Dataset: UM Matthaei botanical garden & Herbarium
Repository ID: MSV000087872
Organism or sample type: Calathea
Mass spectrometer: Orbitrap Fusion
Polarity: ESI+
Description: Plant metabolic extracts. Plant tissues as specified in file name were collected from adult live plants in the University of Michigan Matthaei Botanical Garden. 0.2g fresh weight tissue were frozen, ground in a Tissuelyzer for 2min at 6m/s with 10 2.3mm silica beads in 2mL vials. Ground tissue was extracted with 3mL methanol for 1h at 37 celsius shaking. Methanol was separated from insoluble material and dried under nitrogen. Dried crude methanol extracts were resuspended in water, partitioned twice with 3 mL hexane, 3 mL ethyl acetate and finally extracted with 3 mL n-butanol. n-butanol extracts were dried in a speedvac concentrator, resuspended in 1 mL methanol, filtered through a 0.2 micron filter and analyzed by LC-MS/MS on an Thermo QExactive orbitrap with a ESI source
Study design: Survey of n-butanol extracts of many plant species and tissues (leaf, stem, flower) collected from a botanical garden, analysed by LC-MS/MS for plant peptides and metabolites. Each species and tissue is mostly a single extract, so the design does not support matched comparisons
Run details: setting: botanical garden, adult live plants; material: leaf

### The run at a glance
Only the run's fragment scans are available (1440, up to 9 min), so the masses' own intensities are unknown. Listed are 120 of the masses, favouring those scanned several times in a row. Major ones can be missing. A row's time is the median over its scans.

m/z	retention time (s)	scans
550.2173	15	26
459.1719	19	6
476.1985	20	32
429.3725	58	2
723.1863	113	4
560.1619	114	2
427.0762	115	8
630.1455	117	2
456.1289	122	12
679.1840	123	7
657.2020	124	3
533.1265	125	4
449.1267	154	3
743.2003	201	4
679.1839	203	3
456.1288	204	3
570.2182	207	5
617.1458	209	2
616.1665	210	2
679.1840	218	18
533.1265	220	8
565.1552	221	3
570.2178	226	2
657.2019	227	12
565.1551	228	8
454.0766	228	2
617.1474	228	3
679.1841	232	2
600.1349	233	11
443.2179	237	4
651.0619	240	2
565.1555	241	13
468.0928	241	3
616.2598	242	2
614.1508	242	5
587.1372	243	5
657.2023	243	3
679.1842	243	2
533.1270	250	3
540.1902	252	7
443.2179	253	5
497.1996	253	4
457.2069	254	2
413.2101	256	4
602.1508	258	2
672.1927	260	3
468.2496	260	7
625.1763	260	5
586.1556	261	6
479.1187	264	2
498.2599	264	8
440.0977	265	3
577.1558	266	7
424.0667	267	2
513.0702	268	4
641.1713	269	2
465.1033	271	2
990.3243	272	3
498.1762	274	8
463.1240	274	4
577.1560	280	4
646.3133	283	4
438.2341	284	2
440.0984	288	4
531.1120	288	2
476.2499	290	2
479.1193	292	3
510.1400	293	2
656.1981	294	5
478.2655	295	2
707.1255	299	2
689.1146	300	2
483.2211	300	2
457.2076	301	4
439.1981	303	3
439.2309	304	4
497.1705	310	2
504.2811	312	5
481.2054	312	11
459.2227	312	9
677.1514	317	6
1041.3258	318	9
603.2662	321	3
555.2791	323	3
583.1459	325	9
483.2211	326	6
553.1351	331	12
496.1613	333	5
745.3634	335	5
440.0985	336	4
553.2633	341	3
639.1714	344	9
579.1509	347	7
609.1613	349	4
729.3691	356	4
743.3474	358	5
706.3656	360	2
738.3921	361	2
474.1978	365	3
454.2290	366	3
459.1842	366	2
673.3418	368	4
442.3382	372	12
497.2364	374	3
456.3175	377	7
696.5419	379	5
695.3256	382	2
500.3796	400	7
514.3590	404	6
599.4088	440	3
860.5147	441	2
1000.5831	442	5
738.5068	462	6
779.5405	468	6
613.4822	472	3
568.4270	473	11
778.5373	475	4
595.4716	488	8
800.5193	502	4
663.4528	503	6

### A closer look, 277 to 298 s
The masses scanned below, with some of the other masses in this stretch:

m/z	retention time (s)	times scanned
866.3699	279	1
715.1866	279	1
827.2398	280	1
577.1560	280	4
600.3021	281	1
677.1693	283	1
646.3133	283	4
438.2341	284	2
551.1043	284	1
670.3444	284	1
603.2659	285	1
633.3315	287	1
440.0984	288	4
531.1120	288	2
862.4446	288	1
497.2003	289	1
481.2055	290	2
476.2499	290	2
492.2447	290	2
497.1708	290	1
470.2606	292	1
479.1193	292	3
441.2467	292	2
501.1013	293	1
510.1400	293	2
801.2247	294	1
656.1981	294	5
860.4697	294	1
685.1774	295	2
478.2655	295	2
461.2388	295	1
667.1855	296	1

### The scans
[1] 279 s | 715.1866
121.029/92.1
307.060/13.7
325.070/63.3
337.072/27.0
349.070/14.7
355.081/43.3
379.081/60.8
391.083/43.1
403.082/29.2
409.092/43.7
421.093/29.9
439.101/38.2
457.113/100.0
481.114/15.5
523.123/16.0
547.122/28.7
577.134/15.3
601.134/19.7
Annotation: Tentative composition C34H35O17+. Estimated probability 0.57.
Peak assignments:
121.029 = C7H5O2+
307.060 = C18H11O5+
325.070 = C18H13O6+
337.072 = C19H13O6+
349.070 = C20H13O6+
355.081 = C19H15O7+
379.081 = C21H15O7+
391.083 = C22H15O7+
403.082 = C23H15O7+
409.092 = C22H17O8+
421.093 = C23H17O8+
439.101 = C23H19O9+
457.113 = C23H21O10+
481.114 = C25H21O10+
523.123 = C27H23O11+
547.122 = C29H23O11+
577.134 = C30H25O12+
601.134 = C32H25O12+

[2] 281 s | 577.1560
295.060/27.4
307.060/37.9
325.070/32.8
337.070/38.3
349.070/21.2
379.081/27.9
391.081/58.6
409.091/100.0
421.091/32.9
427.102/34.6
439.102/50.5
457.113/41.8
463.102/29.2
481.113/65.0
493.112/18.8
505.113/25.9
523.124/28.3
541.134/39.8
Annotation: Composition C27H29O14+; not identified further. Estimated probability 1.00.
Candidates for C27H30O15 [M+H-H2O]+, with the chance of each:
0.20 Vicenin 2, O=c1cc(-c2ccc(O)cc2)oc2c(C3OC(CO)C(O)C(O)C3O)c(O)c(C3OC(CO)C(O)C(O)C3O)c(O)c12
0.06 O=c1c(-c2ccc(O)cc2)coc2c(C3OC(CO)C(O)C(O)C3O)c(O)c(C3OC(CO)C(O)C(O)C3O)c(O)c12
0.74 other
Peak assignments:
295.060 = C17H11O5+
307.060 = C18H11O5+
325.070 = C18H13O6+
337.070 = C19H13O6+
349.070 = C20H13O6+
379.081 = C21H15O7+
409.091 = C22H17O8+
427.102 = C22H19O9+
439.102 = C23H19O9+
457.113 = C23H21O10+
463.102 = C25H19O9+
481.113 = C25H21O10+
493.112 = C26H21O10+
505.113 = C27H21O10+
523.124 = C27H23O11+
541.134 = C27H25O12+

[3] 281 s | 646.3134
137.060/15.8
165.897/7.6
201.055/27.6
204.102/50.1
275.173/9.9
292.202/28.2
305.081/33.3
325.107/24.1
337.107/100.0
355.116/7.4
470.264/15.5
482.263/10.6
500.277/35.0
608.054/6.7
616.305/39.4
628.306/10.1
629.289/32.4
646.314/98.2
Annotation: C36H44N3O8+; most likely C36H43N3O8 as [M+H]+. No structure assigned. Estimated probability 0.96. Class: 2-arylbenzofuran flavonoids.
Peak assignments:
137.060 = C8H9O2+
201.055 = C12H9O3+
204.102 = C12H14NO2+
292.202 = C16H26N3O2+
305.081 = C19H13O4+
325.107 = C19H17O5+
337.107 = C20H17O5+
355.116 = C15H19N2O8+
470.264 = C26H36N3O5+
500.277 = C27H38N3O6+
616.305 = C35H42N3O7+
628.306 = C36H42N3O7+
629.289 = C36H41N2O8+
646.314 = precursor

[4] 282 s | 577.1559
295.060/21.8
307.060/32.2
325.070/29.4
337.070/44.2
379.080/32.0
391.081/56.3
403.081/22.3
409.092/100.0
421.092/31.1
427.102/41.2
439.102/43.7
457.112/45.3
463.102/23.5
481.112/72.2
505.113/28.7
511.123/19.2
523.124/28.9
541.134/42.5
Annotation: Composition C27H29O14+; not identified further. Estimated probability 1.00.
Candidates for C27H30O15 [M+H-H2O]+, with the chance of each:
0.20 Vicenin 2, O=c1cc(-c2ccc(O)cc2)oc2c(C3OC(CO)C(O)C(O)C3O)c(O)c(C3OC(CO)C(O)C(O)C3O)c(O)c12
0.06 O=c1c(-c2ccc(O)cc2)coc2c(C3OC(CO)C(O)C(O)C3O)c(O)c(C3OC(CO)C(O)C(O)C3O)c(O)c12
0.74 other
Peak assignments:
295.060 = C17H11O5+
307.060 = C18H11O5+
325.070 = C18H13O6+
337.070 = C19H13O6+
379.080 = C21H15O7+
409.092 = C22H17O8+
427.102 = C22H19O9+
439.102 = C23H19O9+
457.112 = C23H21O10+
463.102 = C25H19O9+
481.112 = C25H21O10+
505.113 = C27H21O10+
511.123 = C26H23O11+
523.124 = C27H23O11+
541.134 = C27H25O12+

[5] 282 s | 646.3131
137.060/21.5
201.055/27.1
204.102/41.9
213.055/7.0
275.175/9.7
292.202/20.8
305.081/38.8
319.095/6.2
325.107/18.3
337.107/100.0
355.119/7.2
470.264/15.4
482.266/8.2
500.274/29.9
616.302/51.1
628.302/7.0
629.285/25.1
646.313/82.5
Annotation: C36H44N3O8+; most likely C36H43N3O8 as [M+H]+. No structure assigned. Estimated probability 0.95.
Peak assignments:
137.060 = C8H9O2+
201.055 = C12H9O3+
204.102 = C12H14NO2+
213.055 = C13H9O3+
275.175 = C16H23N2O2+
292.202 = C16H26N3O2+
305.081 = C19H13O4+
325.107 = C19H17O5+
337.107 = C20H17O5+
355.119 = C20H19O6+
470.264 = C26H36N3O5+
482.266 = C27H36N3O5+
500.274 = C27H38N3O6+
616.302 = C35H42N3O7+
628.302 = C36H42N3O7+
629.285 = C36H41N2O8+
646.313 = precursor

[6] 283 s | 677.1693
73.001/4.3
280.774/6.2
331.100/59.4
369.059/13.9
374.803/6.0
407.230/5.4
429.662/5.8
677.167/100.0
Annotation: C29H34NaO17+; most likely C29H34O17 as [M+Na]+. No structure assigned. Estimated probability 0.90. Class: Flavonoids.
Candidates for C29H34O17 [M+Na]+, with the chance of each:
0.46 Monoxerutin, CC1OC(OCC2OC(Oc3c(-c4ccc(O)c(O)c4)oc4cc(OCCO)cc(O)c4c3=O)C(O)C(O)C2O)C(O)C(O)C1O
0.07 CC1OC(OCC2OC(Oc3c(-c4ccc(OCCO)c(O)c4)oc4cc(O)cc(O)c4c3=O)C(O)C(O)C2O)C(O)C(O)C1O
0.05 Spinacetin 3-rutinoside, COc1cc(-c2oc3cc(O)c(OC)c(O)c3c(=O)c2OC2OC(COC3OC(C)C(O)C(O)C3O)C(O)C(O)C2O)ccc1O
0.04 CC1OC(OCC2OC(Oc3c(-c4ccc(O)c(OCCO)c4)oc4cc(O)cc(O)c4c3=O)C(O)C(O)C2O)C(O)C(O)C1O
0.04 Limocitrin 3-rutinoside, COc1cc(-c2oc3c(OC)c(O)cc(O)c3c(=O)c2OC2OC(COC3OC(C)C(O)C(O)C3O)C(O)C(O)C2O)ccc1O
0.34 other
Peak assignments:
331.100 = C12H20NaO9+
369.059 = C17H14NaO8+
677.167 = precursor

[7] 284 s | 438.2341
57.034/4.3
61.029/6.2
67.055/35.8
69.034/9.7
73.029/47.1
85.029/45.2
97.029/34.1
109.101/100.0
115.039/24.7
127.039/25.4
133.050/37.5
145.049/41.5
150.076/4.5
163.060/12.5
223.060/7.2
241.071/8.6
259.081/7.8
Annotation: Level 3: related to the [M+NH4]+ ion of 1-Octen-3-yl primeveroside, C=CC(CCCCC)OC1OC(COC2OCC(O)C(O)C2O)C(O)C(O)C1O, with -H2 (-2.0157 Da). Likely C19H32O10, observed as [M+NH4]+. The formula is firmer than the structure.
Peak assignments:
57.034 = C3H5O+
61.029 = C2H5O2+
67.055 = C5H7+
69.034 = C4H5O+
73.029 = C3H5O2+
85.029 = C4H5O2+
97.029 = C5H5O2+
109.101 = C8H13+
115.039 = C5H7O3+
127.039 = C6H7O3+
133.050 = C5H9O4+
145.049 = C6H9O4+
150.076 = C5H12NO4+
163.060 = C6H11O5+
223.060 = C11H11O5+

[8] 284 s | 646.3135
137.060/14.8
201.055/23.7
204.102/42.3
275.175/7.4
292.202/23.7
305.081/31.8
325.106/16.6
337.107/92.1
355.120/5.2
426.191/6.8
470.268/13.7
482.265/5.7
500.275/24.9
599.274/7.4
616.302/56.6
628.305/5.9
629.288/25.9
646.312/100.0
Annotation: C36H44N3O8+; most likely C36H43N3O8 as [M+H]+. No structure assigned. Estimated probability 0.96. Class: 2-arylbenzofuran flavonoids.
Peak assignments:
137.060 = C8H9O2+
201.055 = C12H9O3+
204.102 = C12H14NO2+
275.175 = C16H23N2O2+
292.202 = C16H26N3O2+
305.081 = C19H13O4+
325.106 = C19H17O5+
337.107 = C20H17O5+
355.120 = C20H19O6+
426.191 = C24H28NO6+
482.265 = C27H36N3O5+
500.275 = C27H38N3O6+
599.274 = C35H39N2O7+
616.302 = C35H42N3O7+
628.305 = C36H42N3O7+
629.288 = C36H41N2O8+
646.312 = precursor

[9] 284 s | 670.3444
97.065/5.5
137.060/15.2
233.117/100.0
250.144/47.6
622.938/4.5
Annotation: Tentative composition C42H45N4O4+. The selected precursor is its M+1 isotope peak. Estimated probability 0.60.

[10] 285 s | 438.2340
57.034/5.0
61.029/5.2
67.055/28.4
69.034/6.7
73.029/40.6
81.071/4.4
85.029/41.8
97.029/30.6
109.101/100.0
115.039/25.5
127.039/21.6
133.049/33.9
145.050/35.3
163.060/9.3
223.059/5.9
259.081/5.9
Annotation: Level 3: related to the [M+NH4]+ ion of 1-Octen-3-yl primeveroside, C=CC(CCCCC)OC1OC(COC2OCC(O)C(O)C2O)C(O)C(O)C1O, with -H2 (-2.0157 Da). Likely C19H32O10, observed as [M+NH4]+. The formula is firmer than the structure.
Peak assignments:
57.034 = C3H5O+
61.029 = C2H5O2+
67.055 = C5H7+
69.034 = C4H5O+
73.029 = C3H5O2+
81.071 = C6H9+
85.029 = C4H5O2+
97.029 = C5H5O2+
109.101 = C8H13+
115.039 = C5H7O3+
127.039 = C6H7O3+
133.049 = C5H9O4+
145.050 = C6H9O4+
163.060 = C6H11O5+
223.059 = C11H11O5+

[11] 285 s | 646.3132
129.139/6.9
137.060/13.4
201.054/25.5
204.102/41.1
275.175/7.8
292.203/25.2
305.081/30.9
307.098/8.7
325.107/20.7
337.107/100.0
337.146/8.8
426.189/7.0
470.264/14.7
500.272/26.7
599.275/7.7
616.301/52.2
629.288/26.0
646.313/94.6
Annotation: C36H44N3O8+; most likely C36H43N3O8 as [M+H]+. No structure assigned. Estimated probability 0.96.
Peak assignments:
129.139 = C7H17N2+
137.060 = C8H9O2+
201.054 = C12H9O3+
204.102 = C12H14NO2+
275.175 = C16H23N2O2+
292.203 = C16H26N3O2+
305.081 = C19H13O4+
307.098 = C19H15O4+
325.107 = C19H17O5+
337.107 = C20H17O5+
470.264 = C26H36N3O5+
500.272 = C34H34N3O+
599.275 = C35H39N2O7+
616.301 = C35H42N3O7+
629.288 = C36H41N2O8+
646.313 = precursor

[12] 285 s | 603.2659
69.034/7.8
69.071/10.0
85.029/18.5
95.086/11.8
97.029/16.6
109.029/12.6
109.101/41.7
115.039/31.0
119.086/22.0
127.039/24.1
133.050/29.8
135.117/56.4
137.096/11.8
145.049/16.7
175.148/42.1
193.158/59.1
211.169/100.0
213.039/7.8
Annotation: Composition C28H43O14+; not identified further. Estimated probability 0.95.
Peak assignments:
69.034 = C4H5O+
69.071 = C5H9+
85.029 = C4H5O2+
95.086 = C7H11+
97.029 = C5H5O2+
109.029 = C6H5O2+
109.101 = C8H13+
115.039 = C5H7O3+
119.086 = C9H11+
127.039 = C6H7O3+
133.050 = C5H9O4+
135.117 = C10H15+
137.096 = C9H13O+
145.049 = C6H9O4+
175.148 = C13H19+
193.158 = C13H21O+
211.169 = C13H23O2+
213.039 = C9H9O6+

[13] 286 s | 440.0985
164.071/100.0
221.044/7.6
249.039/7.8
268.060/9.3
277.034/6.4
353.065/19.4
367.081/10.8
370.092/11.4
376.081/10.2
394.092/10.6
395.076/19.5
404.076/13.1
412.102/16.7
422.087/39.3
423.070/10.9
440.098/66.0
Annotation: C22H18NO9+; most likely C22H17NO9 as [M+H]+. No structure assigned. Estimated probability 0.82.
Peak assignments:
164.071 = C9H10NO2+
221.044 = C11H9O5+
249.039 = C12H9O6+
268.060 = C15H10NO4+
277.034 = C13H9O7+
353.065 = C19H13O7+
367.081 = C20H15O7+
370.092 = C19H16NO7+
376.081 = C21H14NO6+
394.092 = C21H16NO7+
395.076 = C21H15O8+
404.076 = C22H14NO7+
412.102 = C21H18NO8+
422.087 = C22H16NO8+
423.070 = C22H15O9+
440.098 = precursor

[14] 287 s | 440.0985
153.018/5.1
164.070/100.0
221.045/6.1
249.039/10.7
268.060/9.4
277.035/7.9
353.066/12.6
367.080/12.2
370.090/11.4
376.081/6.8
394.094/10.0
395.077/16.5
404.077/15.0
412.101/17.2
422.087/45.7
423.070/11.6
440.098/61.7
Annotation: Composition C22H18NO9+; not identified further. Estimated probability 0.95.
Peak assignments:
153.018 = C7H5O4+
164.070 = C9H10NO2+
221.045 = C11H9O5+
249.039 = C12H9O6+
268.060 = C15H10NO4+
277.035 = C13H9O7+
353.066 = C19H13O7+
367.080 = C20H15O7+
376.081 = C21H14NO6+
394.094 = C21H16NO7+
395.077 = C21H15O8+
404.077 = C22H14NO7+
412.101 = C21H18NO8+
422.087 = C22H16NO8+
423.070 = C22H15O9+
440.098 = precursor

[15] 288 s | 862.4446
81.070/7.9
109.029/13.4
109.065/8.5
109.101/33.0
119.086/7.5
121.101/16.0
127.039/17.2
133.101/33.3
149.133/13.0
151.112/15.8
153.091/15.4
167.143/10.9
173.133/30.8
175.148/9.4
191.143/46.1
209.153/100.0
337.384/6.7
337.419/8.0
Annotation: Low-mass fragments fit 173.133 C13H17+, 149.133 C11H17+, 133.101 C10H13+, 121.101 C9H13+, 119.086 C9H11+, 109.101 C8H13+, 109.065 C7H9O+, 109.029 C6H5O2+, 81.070 C6H9+.

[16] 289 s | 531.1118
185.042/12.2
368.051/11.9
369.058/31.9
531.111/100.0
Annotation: [M+Na]+ of C23H24O13; probably Syringetin-3-O-glucoside, COc1cc(-c2oc3cc(O)cc(O)c3c(=O)c2OC2OC(CO)C(O)C(O)C2O)cc(OC)c1O or a near isomer. Estimated probability 0.83.
Candidates for C23H24O13 [M+Na]+, with the chance of each:
0.08 Syringetin-3-O-glucoside, COc1cc(-c2oc3cc(O)cc(O)c3c(=O)c2OC2OC(CO)C(O)C(O)C2O)cc(OC)c1O
0.04 eupatolitin 3-glucoside, COc1cc2oc(-c3ccc(O)c(O)c3)c(OC3OC(CO)C(O)C(O)C3O)c(=O)c2c(O)c1OC
0.88 other
Peak assignments:
185.042 = C6H10NaO5+
368.051 = C17H13NaO8+•
369.058 = C17H14NaO8+
531.111 = precursor

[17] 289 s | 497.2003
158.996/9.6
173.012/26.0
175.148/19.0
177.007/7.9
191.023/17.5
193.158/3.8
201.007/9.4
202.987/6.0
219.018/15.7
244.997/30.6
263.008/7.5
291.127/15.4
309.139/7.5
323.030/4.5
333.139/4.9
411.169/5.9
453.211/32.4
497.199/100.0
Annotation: Tentative composition C22H34NaO11+. A better scan would help confirm this.

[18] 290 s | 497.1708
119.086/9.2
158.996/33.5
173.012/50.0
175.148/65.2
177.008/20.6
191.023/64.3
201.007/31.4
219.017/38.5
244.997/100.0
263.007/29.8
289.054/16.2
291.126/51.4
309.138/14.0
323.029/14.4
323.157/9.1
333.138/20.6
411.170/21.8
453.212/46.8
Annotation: Losses from the precursor: C3H2O3 to 411.170. Low-mass fragments fit 119.086 C9H11+.

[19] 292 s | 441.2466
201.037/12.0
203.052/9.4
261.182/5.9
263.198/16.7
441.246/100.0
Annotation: C21H38NaO8+; most likely C21H38O8 as [M+Na]+. No structure assigned. Estimated probability 0.99.
Peak assignments:
201.037 = C6H10NaO6+
203.052 = C6H12NaO6+
261.182 = C15H26NaO2+
263.198 = C15H28NaO2+
441.246 = precursor

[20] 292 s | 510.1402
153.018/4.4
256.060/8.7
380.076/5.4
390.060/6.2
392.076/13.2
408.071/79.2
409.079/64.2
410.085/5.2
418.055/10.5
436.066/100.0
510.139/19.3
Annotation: Tentative formulas, best first: C26H24NO10+, score 0.70. Assuming C26H24NO10+: peaks explained: 436.066 C22H14NO9+, 408.071 C21H14NO8+, 392.076 C21H14NO7+, 390.060 C21H12NO7+, 380.076 C20H14NO7+, 256.060 C14H10NO4+, 153.018 C7H5O4+.

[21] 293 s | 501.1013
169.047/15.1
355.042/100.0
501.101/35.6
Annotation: [M+Na]+ of C22H22O12; probably Mearnsitrin, COc1c(O)cc(-c2oc3cc(O)cc(O)c3c(=O)c2OC2OC(C)C(O)C(O)C2O)cc1O or a near isomer. Estimated probability 0.72.
Peak assignments:
169.047 = C6H10NaO4+
355.042 = C16H12NaO8+
501.101 = precursor

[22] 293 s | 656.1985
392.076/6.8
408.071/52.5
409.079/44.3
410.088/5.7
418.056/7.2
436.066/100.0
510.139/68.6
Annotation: Losses from the precursor: C6H10O4 to 510.139. Tentative formulas, best first: C32H34NO14+, score 0.48.

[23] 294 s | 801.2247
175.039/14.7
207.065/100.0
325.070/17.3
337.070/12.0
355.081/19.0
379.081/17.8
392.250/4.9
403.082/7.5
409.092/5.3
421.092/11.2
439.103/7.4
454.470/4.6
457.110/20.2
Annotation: Tentatively COc1cc(C=CC(=O)OC2C(c3c(O)c(C4OC(CO)C(O)C(O)C4O)c4oc(-c5ccc(O)cc5)cc(=O)c4c3O)OC(CO)C(O)C2O)cc(OC)c1O or a related isomer (C38H40O19, [M+H]+). Estimated probability 0.52.
Peak assignments:
175.039 = C10H7O3+
207.065 = C11H11O4+
325.070 = C18H13O6+
337.070 = C19H13O6+
355.081 = C19H15O7+
379.081 = C21H15O7+
403.082 = C23H15O7+
409.092 = C22H17O8+
421.092 = C23H17O8+
439.103 = C23H19O9+

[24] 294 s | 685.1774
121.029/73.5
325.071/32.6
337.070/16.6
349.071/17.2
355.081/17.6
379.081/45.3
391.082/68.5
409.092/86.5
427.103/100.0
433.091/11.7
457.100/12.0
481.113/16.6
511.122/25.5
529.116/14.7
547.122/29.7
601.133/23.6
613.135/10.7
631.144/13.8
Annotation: C33H33O16+; most likely C33H32O16 as [M+H]+. No structure assigned. Estimated probability 0.95. Class: Flavonoids.
Candidates for C33H32O16 [M+H]+, with the chance of each:
0.08 O=C(OC1C(c2c(O)c(C3OCC(O)C(O)C3O)c(O)c3c(=O)cc(-c4ccc(O)cc4)oc23)OC(CO)C(O)C1O)c1ccc(O)cc1 (in silico)
0.04 O=C(OC1C(c2c(O)c(C3OCC(O)C(O)C3O)c3oc(-c4ccc(O)cc4)cc(=O)c3c2O)OC(CO)C(O)C1O)c1ccc(O)cc1 (in silico)
0.88 other
Peak assignments:
121.029 = C7H5O2+
325.071 = C18H13O6+
337.070 = C19H13O6+
349.071 = C20H13O6+
355.081 = C19H15O7+
379.081 = C21H15O7+
391.082 = C22H15O7+
409.092 = C22H17O8+
427.103 = C22H19O9+
433.091 = C24H17O8+
457.100 = C19H21O13+
481.113 = C25H21O10+
511.122 = C26H23O11+
547.122 = C29H23O11+
601.133 = C32H25O12+
613.135 = C33H25O12+
631.144 = C33H27O13+

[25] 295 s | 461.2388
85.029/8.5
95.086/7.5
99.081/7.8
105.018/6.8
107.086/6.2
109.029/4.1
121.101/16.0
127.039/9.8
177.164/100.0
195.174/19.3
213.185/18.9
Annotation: Composition C22H37O10+; not identified further. Estimated probability 1.00.
Peak assignments:
85.029 = C4H5O2+
95.086 = C7H11+
99.081 = C6H11O+
105.018 = C3H5O4+
107.086 = C8H11+
109.029 = C6H5O2+
121.101 = C9H13+
127.039 = C6H7O3+
177.164 = C13H21+
195.174 = C13H23O+
213.185 = C13H25O2+

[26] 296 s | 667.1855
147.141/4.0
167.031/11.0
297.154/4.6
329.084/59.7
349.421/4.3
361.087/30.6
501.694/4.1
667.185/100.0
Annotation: C28H36NaO17+; most likely C28H36O17 as [M+Na]+. No structure assigned. Estimated probability 0.92. Class: Carboxylic acids and derivatives.
Peak assignments:
167.031 = C6H8NaO4+
297.154 = C12H25O8+
329.084 = C12H18NaO9+
361.087 = C25H13O3+
667.185 = precursor

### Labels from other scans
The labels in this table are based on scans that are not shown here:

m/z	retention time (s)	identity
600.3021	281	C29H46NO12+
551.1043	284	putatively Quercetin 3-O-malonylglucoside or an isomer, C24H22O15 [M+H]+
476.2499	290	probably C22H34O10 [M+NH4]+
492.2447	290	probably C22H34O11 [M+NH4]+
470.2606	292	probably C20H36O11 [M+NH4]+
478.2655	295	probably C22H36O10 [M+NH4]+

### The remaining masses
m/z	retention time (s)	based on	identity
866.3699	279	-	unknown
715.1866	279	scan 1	tentatively C34H35O17+
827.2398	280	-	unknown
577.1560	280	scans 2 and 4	C27H29O14+
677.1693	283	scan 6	probably C29H34O17 [M+Na]+
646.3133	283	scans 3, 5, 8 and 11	probably C36H43N3O8 [M+H]+
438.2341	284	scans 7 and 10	probably C19H32O10 [M+NH4]+
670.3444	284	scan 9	perhaps an isotope peak of C42H45N4O4+
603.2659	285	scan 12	C28H43O14+
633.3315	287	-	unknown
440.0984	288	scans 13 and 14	probably C22H17NO9 [M+H]+
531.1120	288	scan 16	likely Syringetin-3-O-glucoside or an isomer, C23H24O13 [M+Na]+
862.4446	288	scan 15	unknown
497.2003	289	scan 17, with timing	tentatively C22H34NaO11+, though it may just be [M+2Na-H]+ of the molecule that gives 470.2606 (C20H36O11)
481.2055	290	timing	probably [M+Na]+ of the molecule that gives 476.2499 (C22H34O10)
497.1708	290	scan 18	unknown
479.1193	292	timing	probably [M+H]+ of the molecule that gives 501.1013 (likely Mearnsitrin or an isomer)
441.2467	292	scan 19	probably C21H38O8 [M+Na]+
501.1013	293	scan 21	likely Mearnsitrin or an isomer, C22H22O12 [M+Na]+
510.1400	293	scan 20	unknown
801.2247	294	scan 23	tentatively COc1cc(C=CC(=O)OC2C(c3c(O)c(C4OC(CO)C(O)C(O)C4O)c4oc(-c5ccc(O)cc5)cc(=O)c4c3O)OC(CO)C(O)C2O)cc(OC)c1O or an isomer, C38H40O19 [M+H]+
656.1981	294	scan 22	unknown
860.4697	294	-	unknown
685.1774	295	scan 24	probably C33H32O16 [M+H]+
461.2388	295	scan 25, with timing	probably [M+H]+ of the molecule that gives 478.2655 (C22H36O10)
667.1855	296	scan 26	probably C28H36O17 [M+Na]+

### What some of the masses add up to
- At 290 s, 2 masses probably come from one molecule, C22H34O10: 476.2499 [M+NH4]+ and 481.2055 [M+Na]+.
- At 293 s, 2 masses probably come from one molecule, likely Mearnsitrin or an isomer (C22H22O12): 501.1013 [M+Na]+ and 479.1193 [M+H]+.
- At 295 s, 2 masses probably come from one molecule, C22H36O10: 478.2655 [M+NH4]+ and 461.2388 [M+H]+.